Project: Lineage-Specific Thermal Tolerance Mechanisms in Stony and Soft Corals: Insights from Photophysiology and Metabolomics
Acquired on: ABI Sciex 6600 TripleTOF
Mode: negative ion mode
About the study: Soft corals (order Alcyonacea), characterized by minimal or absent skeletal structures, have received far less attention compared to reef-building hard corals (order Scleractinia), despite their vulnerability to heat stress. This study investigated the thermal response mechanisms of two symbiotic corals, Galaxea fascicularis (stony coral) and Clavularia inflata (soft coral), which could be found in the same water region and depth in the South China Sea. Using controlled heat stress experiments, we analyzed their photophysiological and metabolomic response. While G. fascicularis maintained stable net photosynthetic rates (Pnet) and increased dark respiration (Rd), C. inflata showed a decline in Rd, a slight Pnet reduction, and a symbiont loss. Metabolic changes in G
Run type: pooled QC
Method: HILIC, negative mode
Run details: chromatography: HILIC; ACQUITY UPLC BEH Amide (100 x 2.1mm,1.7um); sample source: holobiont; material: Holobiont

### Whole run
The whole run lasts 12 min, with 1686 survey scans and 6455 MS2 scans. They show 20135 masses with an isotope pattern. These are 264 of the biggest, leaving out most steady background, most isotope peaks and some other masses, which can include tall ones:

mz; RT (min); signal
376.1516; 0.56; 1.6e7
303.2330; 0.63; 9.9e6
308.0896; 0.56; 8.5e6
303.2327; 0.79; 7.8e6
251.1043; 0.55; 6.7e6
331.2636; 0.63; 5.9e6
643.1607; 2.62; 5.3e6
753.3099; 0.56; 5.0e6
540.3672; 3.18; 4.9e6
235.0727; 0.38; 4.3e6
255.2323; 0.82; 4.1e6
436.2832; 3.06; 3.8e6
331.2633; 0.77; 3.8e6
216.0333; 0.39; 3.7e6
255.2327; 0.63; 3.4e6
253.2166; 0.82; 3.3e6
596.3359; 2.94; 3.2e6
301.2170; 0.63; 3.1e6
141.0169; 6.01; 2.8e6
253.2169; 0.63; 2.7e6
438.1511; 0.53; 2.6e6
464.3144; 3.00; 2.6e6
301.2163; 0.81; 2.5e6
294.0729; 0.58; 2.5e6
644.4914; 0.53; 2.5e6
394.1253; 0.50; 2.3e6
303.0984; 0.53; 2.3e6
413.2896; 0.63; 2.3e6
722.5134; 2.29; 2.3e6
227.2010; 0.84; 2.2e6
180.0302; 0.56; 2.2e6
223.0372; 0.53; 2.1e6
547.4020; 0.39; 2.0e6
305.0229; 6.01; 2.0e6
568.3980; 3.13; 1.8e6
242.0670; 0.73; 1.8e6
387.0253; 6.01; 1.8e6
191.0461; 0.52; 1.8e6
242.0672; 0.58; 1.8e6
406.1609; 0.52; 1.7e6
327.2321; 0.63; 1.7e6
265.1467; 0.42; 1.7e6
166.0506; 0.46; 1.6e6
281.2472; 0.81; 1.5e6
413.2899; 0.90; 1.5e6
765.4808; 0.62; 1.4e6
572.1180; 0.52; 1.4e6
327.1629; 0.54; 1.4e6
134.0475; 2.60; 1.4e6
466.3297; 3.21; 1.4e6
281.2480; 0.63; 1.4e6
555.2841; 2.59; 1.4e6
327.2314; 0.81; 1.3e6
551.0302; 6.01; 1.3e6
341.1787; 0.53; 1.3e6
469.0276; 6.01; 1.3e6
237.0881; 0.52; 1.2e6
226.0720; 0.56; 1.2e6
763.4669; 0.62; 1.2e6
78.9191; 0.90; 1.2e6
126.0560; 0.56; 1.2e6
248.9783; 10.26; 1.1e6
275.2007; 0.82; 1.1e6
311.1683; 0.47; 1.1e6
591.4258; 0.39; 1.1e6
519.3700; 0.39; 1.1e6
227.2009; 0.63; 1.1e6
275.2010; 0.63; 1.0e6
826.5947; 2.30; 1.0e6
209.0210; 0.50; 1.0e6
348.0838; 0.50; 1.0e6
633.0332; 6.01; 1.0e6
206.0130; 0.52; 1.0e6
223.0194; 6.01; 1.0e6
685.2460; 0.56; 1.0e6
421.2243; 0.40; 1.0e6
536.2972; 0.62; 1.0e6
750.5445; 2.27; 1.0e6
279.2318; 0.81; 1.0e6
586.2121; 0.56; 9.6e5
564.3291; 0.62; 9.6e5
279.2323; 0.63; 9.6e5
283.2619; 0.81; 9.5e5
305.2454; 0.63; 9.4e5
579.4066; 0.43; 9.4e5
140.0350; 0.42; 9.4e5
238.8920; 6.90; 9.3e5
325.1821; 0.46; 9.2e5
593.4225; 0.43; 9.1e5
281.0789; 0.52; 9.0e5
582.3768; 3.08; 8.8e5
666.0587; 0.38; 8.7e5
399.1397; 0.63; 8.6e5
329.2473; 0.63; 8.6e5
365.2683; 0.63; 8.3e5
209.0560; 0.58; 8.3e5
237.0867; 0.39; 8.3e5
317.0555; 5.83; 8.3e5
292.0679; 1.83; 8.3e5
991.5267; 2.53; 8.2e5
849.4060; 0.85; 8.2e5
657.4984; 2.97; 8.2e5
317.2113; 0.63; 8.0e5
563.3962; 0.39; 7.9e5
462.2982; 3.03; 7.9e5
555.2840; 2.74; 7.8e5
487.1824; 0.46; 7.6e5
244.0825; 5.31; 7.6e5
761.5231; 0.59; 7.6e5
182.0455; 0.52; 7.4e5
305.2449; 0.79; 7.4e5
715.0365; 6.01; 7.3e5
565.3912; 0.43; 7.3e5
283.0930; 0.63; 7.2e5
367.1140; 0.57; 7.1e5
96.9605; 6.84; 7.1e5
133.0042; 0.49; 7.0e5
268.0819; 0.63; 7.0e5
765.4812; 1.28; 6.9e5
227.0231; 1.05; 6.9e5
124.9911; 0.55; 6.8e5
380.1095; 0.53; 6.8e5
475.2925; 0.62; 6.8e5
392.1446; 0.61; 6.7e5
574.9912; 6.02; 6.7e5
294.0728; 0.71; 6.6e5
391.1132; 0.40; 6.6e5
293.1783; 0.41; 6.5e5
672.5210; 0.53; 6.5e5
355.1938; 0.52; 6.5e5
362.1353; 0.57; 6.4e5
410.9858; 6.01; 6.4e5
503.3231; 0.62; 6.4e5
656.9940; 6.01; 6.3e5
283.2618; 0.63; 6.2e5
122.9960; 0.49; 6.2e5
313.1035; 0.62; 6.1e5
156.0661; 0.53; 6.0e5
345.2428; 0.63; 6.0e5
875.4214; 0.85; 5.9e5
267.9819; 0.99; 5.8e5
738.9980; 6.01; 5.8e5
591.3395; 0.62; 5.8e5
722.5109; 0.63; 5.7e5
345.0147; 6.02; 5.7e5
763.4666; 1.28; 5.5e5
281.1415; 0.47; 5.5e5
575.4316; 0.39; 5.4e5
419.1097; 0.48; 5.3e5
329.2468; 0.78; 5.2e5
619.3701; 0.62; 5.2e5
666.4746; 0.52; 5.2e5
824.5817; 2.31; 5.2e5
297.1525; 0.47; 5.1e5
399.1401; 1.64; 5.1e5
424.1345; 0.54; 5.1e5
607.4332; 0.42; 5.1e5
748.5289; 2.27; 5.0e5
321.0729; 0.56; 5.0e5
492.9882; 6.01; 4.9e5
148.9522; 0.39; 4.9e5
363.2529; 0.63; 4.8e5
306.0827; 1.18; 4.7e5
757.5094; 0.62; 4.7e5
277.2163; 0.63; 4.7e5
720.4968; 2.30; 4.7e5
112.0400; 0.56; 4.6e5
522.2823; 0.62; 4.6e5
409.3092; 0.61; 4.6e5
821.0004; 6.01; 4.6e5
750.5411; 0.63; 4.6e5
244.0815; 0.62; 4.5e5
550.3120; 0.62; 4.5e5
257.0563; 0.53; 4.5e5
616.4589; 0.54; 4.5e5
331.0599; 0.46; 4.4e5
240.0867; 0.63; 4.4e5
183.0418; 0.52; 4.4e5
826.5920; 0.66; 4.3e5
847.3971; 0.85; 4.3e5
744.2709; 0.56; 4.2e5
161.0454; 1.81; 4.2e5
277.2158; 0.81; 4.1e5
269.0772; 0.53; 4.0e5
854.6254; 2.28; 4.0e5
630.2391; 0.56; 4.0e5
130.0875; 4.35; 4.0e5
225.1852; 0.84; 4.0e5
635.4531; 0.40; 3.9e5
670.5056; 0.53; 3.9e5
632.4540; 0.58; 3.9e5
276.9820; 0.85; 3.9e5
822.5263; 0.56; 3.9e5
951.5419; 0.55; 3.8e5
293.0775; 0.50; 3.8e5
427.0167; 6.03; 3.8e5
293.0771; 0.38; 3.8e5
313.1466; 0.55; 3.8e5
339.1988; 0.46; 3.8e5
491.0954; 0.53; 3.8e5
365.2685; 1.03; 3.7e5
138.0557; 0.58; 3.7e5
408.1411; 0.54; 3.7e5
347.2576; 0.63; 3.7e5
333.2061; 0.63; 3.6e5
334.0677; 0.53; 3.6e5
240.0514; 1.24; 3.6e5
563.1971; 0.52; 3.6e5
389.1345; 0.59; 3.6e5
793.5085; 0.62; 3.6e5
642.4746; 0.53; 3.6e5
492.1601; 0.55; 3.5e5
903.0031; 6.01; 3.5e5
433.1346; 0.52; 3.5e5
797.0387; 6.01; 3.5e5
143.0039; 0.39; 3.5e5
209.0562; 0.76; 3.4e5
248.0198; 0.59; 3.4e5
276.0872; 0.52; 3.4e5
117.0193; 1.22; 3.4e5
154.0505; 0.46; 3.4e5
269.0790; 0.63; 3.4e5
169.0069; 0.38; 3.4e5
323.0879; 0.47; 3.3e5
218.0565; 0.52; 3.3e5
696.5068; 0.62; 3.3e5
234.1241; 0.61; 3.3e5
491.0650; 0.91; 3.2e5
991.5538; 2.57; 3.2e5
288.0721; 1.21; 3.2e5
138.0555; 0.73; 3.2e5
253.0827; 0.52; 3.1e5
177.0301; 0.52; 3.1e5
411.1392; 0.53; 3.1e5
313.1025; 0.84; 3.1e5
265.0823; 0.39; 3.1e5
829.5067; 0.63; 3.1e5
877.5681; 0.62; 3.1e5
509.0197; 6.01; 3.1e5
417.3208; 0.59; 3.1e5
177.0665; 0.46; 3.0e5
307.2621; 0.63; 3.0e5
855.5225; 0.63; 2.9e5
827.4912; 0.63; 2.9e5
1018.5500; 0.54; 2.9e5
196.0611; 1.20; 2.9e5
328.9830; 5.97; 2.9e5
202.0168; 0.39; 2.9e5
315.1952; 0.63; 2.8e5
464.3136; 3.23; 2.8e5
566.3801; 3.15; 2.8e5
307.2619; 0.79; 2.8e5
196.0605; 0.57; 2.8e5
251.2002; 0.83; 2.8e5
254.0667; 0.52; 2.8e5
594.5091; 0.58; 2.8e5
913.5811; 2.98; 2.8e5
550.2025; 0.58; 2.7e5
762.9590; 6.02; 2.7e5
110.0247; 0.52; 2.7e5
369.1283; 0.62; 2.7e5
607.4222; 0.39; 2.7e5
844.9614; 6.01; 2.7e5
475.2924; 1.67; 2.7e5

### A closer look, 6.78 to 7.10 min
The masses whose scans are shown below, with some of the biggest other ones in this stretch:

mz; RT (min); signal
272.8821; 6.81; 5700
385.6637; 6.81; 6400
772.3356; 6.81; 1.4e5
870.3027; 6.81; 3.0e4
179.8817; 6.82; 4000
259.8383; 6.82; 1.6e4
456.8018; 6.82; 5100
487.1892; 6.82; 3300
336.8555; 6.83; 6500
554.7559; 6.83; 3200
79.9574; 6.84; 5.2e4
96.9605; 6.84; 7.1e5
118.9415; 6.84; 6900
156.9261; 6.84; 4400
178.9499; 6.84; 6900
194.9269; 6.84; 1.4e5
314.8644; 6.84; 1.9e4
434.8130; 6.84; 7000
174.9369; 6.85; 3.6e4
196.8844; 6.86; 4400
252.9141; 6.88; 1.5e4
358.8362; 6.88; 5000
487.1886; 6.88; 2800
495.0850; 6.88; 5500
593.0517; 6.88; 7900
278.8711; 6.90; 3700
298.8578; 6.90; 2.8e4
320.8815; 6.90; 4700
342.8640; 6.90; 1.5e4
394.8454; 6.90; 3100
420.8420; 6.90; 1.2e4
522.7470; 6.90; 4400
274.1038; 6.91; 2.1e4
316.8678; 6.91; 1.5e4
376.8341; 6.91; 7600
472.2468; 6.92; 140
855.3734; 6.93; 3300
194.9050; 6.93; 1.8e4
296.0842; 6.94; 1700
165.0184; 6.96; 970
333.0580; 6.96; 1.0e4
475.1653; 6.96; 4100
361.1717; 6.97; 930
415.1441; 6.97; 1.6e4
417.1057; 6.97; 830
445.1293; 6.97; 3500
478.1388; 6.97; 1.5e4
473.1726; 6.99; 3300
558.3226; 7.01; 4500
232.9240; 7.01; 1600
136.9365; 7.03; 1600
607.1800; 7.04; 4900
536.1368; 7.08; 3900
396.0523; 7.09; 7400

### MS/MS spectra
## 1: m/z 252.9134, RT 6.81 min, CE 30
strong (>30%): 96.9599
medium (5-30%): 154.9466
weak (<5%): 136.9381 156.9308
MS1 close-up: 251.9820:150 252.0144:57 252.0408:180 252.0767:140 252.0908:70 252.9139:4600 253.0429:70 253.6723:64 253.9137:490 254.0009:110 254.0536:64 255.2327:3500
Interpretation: Reads as inorganic or metal-containing ion.

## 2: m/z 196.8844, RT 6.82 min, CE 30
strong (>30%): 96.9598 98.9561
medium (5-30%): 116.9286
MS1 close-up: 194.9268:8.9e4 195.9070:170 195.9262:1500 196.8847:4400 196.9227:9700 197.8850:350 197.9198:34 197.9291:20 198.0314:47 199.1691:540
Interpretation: Reads as inorganic or metal-containing ion. The spectrum may be mixed.

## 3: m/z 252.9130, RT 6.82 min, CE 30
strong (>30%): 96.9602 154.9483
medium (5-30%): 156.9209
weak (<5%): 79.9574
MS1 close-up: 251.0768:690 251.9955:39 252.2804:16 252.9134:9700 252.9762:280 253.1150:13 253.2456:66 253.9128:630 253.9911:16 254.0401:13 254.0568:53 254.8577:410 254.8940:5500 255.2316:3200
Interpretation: Reads as inorganic or metal-containing ion.

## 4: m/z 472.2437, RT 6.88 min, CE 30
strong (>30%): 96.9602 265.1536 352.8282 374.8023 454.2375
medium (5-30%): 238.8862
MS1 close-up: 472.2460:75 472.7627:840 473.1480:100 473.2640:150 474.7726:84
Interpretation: Tentative composition C20H34N5O8-. This scan alone may not settle the call. Much of the strong signal is not assigned to this ion.

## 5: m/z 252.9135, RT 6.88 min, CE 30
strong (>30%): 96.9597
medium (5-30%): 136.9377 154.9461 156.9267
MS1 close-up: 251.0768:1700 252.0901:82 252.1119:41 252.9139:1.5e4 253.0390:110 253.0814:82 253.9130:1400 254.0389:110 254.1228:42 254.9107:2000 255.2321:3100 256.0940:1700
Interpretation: Reads as inorganic or metal-containing ion.

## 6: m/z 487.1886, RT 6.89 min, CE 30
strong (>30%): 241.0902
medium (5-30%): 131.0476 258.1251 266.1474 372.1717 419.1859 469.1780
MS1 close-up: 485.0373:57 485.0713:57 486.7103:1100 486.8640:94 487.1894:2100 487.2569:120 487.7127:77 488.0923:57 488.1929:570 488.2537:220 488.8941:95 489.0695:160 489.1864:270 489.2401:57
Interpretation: Neutral losses: H2O to 469.1780. Candidate ion formulas, none certain: C25H31N2O6S- 0.28; C28H27N2O6- 0.10.

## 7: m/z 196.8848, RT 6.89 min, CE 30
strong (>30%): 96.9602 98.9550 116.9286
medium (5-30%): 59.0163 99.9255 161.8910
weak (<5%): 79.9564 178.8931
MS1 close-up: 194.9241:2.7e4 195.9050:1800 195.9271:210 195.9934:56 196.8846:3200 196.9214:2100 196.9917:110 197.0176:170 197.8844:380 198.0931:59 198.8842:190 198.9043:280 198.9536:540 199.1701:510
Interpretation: Reads as inorganic or metal-containing ion.

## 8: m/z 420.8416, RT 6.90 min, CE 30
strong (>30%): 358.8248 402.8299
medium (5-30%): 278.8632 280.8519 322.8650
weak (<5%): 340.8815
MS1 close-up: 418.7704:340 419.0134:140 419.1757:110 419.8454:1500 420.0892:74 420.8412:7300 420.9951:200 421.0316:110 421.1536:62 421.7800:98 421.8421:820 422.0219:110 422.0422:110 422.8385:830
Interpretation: Reads as inorganic or metal-containing ion.

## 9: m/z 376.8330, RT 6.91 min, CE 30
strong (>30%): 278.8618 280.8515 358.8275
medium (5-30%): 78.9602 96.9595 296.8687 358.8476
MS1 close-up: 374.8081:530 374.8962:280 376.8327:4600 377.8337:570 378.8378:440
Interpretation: Reads as inorganic or metal-containing ion.

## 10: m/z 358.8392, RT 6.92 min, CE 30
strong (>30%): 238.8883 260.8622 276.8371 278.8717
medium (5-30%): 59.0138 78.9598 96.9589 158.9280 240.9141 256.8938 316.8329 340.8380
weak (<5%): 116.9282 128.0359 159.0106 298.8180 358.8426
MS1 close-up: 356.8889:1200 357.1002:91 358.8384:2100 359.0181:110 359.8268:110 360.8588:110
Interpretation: Neutral losses: HPO3 to 278.8717, H3PO4 to 260.8622. Small ions: 59.0138 C2H3O2-.

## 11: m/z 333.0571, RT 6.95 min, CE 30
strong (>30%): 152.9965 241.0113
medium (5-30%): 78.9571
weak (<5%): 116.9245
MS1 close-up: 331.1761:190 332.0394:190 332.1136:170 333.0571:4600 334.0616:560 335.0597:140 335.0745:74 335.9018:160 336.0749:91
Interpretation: Neutral losses: C6H12O6 to 152.9965. Candidate ion formulas, none certain: C9H18O11P- 0.40.

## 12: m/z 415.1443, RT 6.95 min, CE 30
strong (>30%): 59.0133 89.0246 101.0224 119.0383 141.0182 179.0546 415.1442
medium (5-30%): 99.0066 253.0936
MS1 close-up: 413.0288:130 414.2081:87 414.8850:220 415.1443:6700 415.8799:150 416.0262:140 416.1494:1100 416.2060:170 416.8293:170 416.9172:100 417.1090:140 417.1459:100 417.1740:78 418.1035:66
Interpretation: C15H27O13-; most likely C15H28O13 as [M-H]-. No structure assigned.
Peaks: 415.1442 C15H27O13- precursor; 253.0936 C9H17O8-; 179.0546 C6H11O6-; 141.0182 C6H5O4-; 89.0246 C3H5O3-; 59.0133 C2H3O2-
Ranked candidates for C15H28O13 [M-H]-: OCC(O)COC1OC(COC2OC(CO)C(O)C(O)C2O)C(O)C(O)C1O (20%); OCC(O)COC1OC(C(O)CO)C(O)C1OC1OC(CO)C(O)C(O)C1O (9%); OCC(O)COC1OC(CO)C(OC2OC(CO)C(O)C(O)C2O)C(O)C1O (6%); OCC(O)COC1OC(CO)C(OC2(CO)OC(CO)C(O)C2O)C(O)C1O (6%); OCC1OC(OCC(O)COC2OC(CO)C(O)C(O)C2O)C(O)C(O)C1O (5%); none of these (54%)

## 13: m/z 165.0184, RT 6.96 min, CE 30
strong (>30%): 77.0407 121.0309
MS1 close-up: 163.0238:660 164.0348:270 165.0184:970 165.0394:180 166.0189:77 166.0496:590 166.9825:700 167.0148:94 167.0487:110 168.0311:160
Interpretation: C8H5O4-; most likely C8H6O4 as [M-H]-. No structure assigned.
Peaks: 121.0309 C7H5O2- loss of CO2; 77.0407 C6H5- loss of C2O4
Ranked candidates for C8H6O4 [M-H]-: Terephthalic acid, O=C(O)c1ccc(C(=O)O)cc1 (7%); O=CC1=CC(C(=O)O)=CC1=CO (6%); none of these (87%)

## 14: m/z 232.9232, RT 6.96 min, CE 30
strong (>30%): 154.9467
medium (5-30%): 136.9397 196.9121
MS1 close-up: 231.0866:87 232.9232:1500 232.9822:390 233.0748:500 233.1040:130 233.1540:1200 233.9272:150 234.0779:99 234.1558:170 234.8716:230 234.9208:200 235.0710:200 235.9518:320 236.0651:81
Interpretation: Reads as inorganic or metal-containing ion. The spectrum may be mixed.

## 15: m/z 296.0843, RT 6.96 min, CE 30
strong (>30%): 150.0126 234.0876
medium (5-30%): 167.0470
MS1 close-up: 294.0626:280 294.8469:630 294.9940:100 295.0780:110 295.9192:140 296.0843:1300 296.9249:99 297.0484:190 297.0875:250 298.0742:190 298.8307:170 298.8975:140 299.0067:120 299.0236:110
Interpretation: Composition C10H15N3NaO6-; not identified further. This ion alone may not settle the call. Much of the strong signal is not assigned to this ion.

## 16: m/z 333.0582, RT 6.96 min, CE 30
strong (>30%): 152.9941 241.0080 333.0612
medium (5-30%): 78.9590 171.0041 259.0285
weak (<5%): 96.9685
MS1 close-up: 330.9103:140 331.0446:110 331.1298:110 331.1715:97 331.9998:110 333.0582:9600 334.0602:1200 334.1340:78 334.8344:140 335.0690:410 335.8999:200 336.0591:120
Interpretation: Composition C9H18O11P-; not identified further. This scan alone may not settle the call. Much of the strong signal is not assigned to this ion.

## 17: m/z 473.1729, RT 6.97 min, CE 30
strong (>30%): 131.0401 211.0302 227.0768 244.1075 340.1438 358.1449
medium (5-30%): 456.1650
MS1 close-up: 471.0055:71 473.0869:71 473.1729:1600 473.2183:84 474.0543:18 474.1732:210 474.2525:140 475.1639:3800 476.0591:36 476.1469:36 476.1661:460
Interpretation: Candidate ion formulas, none certain: C18H35O10P2- 0.19.

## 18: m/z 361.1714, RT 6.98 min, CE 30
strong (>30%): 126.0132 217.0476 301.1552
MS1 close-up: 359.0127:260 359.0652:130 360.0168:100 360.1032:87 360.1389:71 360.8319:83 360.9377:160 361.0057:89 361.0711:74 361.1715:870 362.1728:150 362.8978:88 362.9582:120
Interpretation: Tentative composition C14H25N4O7-. This scan alone may not settle the call.

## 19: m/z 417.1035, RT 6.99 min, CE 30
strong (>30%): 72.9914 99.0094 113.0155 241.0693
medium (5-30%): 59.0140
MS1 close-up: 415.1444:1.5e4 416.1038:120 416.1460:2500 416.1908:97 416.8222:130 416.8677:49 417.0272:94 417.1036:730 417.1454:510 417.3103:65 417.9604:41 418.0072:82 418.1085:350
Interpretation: Small ions: 99.0094 C4H3O3-, 59.0140 C2H3O2-. The spectrum may be mixed.

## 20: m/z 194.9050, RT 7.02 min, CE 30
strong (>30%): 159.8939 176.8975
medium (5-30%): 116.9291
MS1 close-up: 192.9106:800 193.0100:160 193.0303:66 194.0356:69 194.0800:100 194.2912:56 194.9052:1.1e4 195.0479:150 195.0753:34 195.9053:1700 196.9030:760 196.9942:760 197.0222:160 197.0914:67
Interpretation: Reads as inorganic or metal-containing ion.

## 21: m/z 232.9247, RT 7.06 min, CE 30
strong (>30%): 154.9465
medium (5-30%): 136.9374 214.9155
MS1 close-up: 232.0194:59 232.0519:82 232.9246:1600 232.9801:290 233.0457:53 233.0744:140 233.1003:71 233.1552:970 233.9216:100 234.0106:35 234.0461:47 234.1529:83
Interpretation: Reads as inorganic or metal-containing ion. The spectrum may be mixed.

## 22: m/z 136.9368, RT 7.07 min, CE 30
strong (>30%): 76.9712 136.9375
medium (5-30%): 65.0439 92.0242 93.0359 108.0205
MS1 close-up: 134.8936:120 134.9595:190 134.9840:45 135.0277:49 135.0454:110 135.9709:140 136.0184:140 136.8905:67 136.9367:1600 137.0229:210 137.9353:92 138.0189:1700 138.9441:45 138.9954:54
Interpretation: C2HO3S2-; most likely C2H2O3S2 as [M-H]-. No structure assigned.

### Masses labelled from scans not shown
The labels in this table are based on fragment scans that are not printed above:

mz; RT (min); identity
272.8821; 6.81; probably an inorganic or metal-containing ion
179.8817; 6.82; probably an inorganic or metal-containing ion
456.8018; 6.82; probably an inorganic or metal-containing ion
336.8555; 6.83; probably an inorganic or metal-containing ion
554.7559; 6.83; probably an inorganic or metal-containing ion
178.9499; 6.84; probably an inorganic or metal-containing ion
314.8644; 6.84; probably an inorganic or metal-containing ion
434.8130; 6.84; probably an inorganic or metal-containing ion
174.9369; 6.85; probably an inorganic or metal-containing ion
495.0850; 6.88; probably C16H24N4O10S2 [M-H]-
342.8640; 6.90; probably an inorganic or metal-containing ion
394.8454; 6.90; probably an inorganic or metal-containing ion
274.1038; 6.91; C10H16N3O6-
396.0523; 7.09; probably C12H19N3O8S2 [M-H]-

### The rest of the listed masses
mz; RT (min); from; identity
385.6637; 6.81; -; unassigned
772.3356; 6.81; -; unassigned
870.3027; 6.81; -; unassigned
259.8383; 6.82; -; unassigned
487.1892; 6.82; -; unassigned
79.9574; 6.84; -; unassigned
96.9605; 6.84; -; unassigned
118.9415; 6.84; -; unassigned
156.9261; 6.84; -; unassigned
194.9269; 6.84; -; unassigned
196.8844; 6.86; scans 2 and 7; probably an inorganic or metal-containing ion
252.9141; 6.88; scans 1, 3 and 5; probably an inorganic or metal-containing ion
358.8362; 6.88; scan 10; unassigned
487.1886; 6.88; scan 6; unassigned
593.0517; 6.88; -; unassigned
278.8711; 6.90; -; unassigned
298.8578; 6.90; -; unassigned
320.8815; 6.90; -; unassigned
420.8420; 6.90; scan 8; probably an inorganic or metal-containing ion
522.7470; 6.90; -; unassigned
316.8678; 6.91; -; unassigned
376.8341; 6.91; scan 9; probably an inorganic or metal-containing ion
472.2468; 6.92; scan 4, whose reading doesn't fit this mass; unassigned
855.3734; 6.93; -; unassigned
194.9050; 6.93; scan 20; probably an inorganic or metal-containing ion
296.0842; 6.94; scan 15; probably C10H15N3NaO6- (the spectrum may be mixed)
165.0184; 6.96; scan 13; probably C8H6O4 [M-H]-
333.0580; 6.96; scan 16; probably C9H18O11P- (the spectrum may be mixed)
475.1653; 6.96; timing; probably [M+CH3COO]- of the molecule that gives 415.1441 (C15H28O13)
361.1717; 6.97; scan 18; tentatively C14H25N4O7-
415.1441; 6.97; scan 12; probably C15H28O13 [M-H]-
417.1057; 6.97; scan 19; unassigned
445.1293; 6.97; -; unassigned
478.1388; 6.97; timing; probably [M+NO3]- of the molecule that gives 415.1441 (C15H28O13)
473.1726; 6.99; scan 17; unassigned
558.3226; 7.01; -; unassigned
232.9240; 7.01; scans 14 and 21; probably an inorganic or metal-containing ion
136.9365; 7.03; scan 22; probably C2H2O3S2 [M-H]-
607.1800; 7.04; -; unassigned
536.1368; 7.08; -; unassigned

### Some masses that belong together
- At 6.97 min, 3 masses probably come from one molecule, C15H28O13: 415.1441 [M-H]-, 475.1653 [M+CH3COO]- and 478.1388 [M+NO3]-.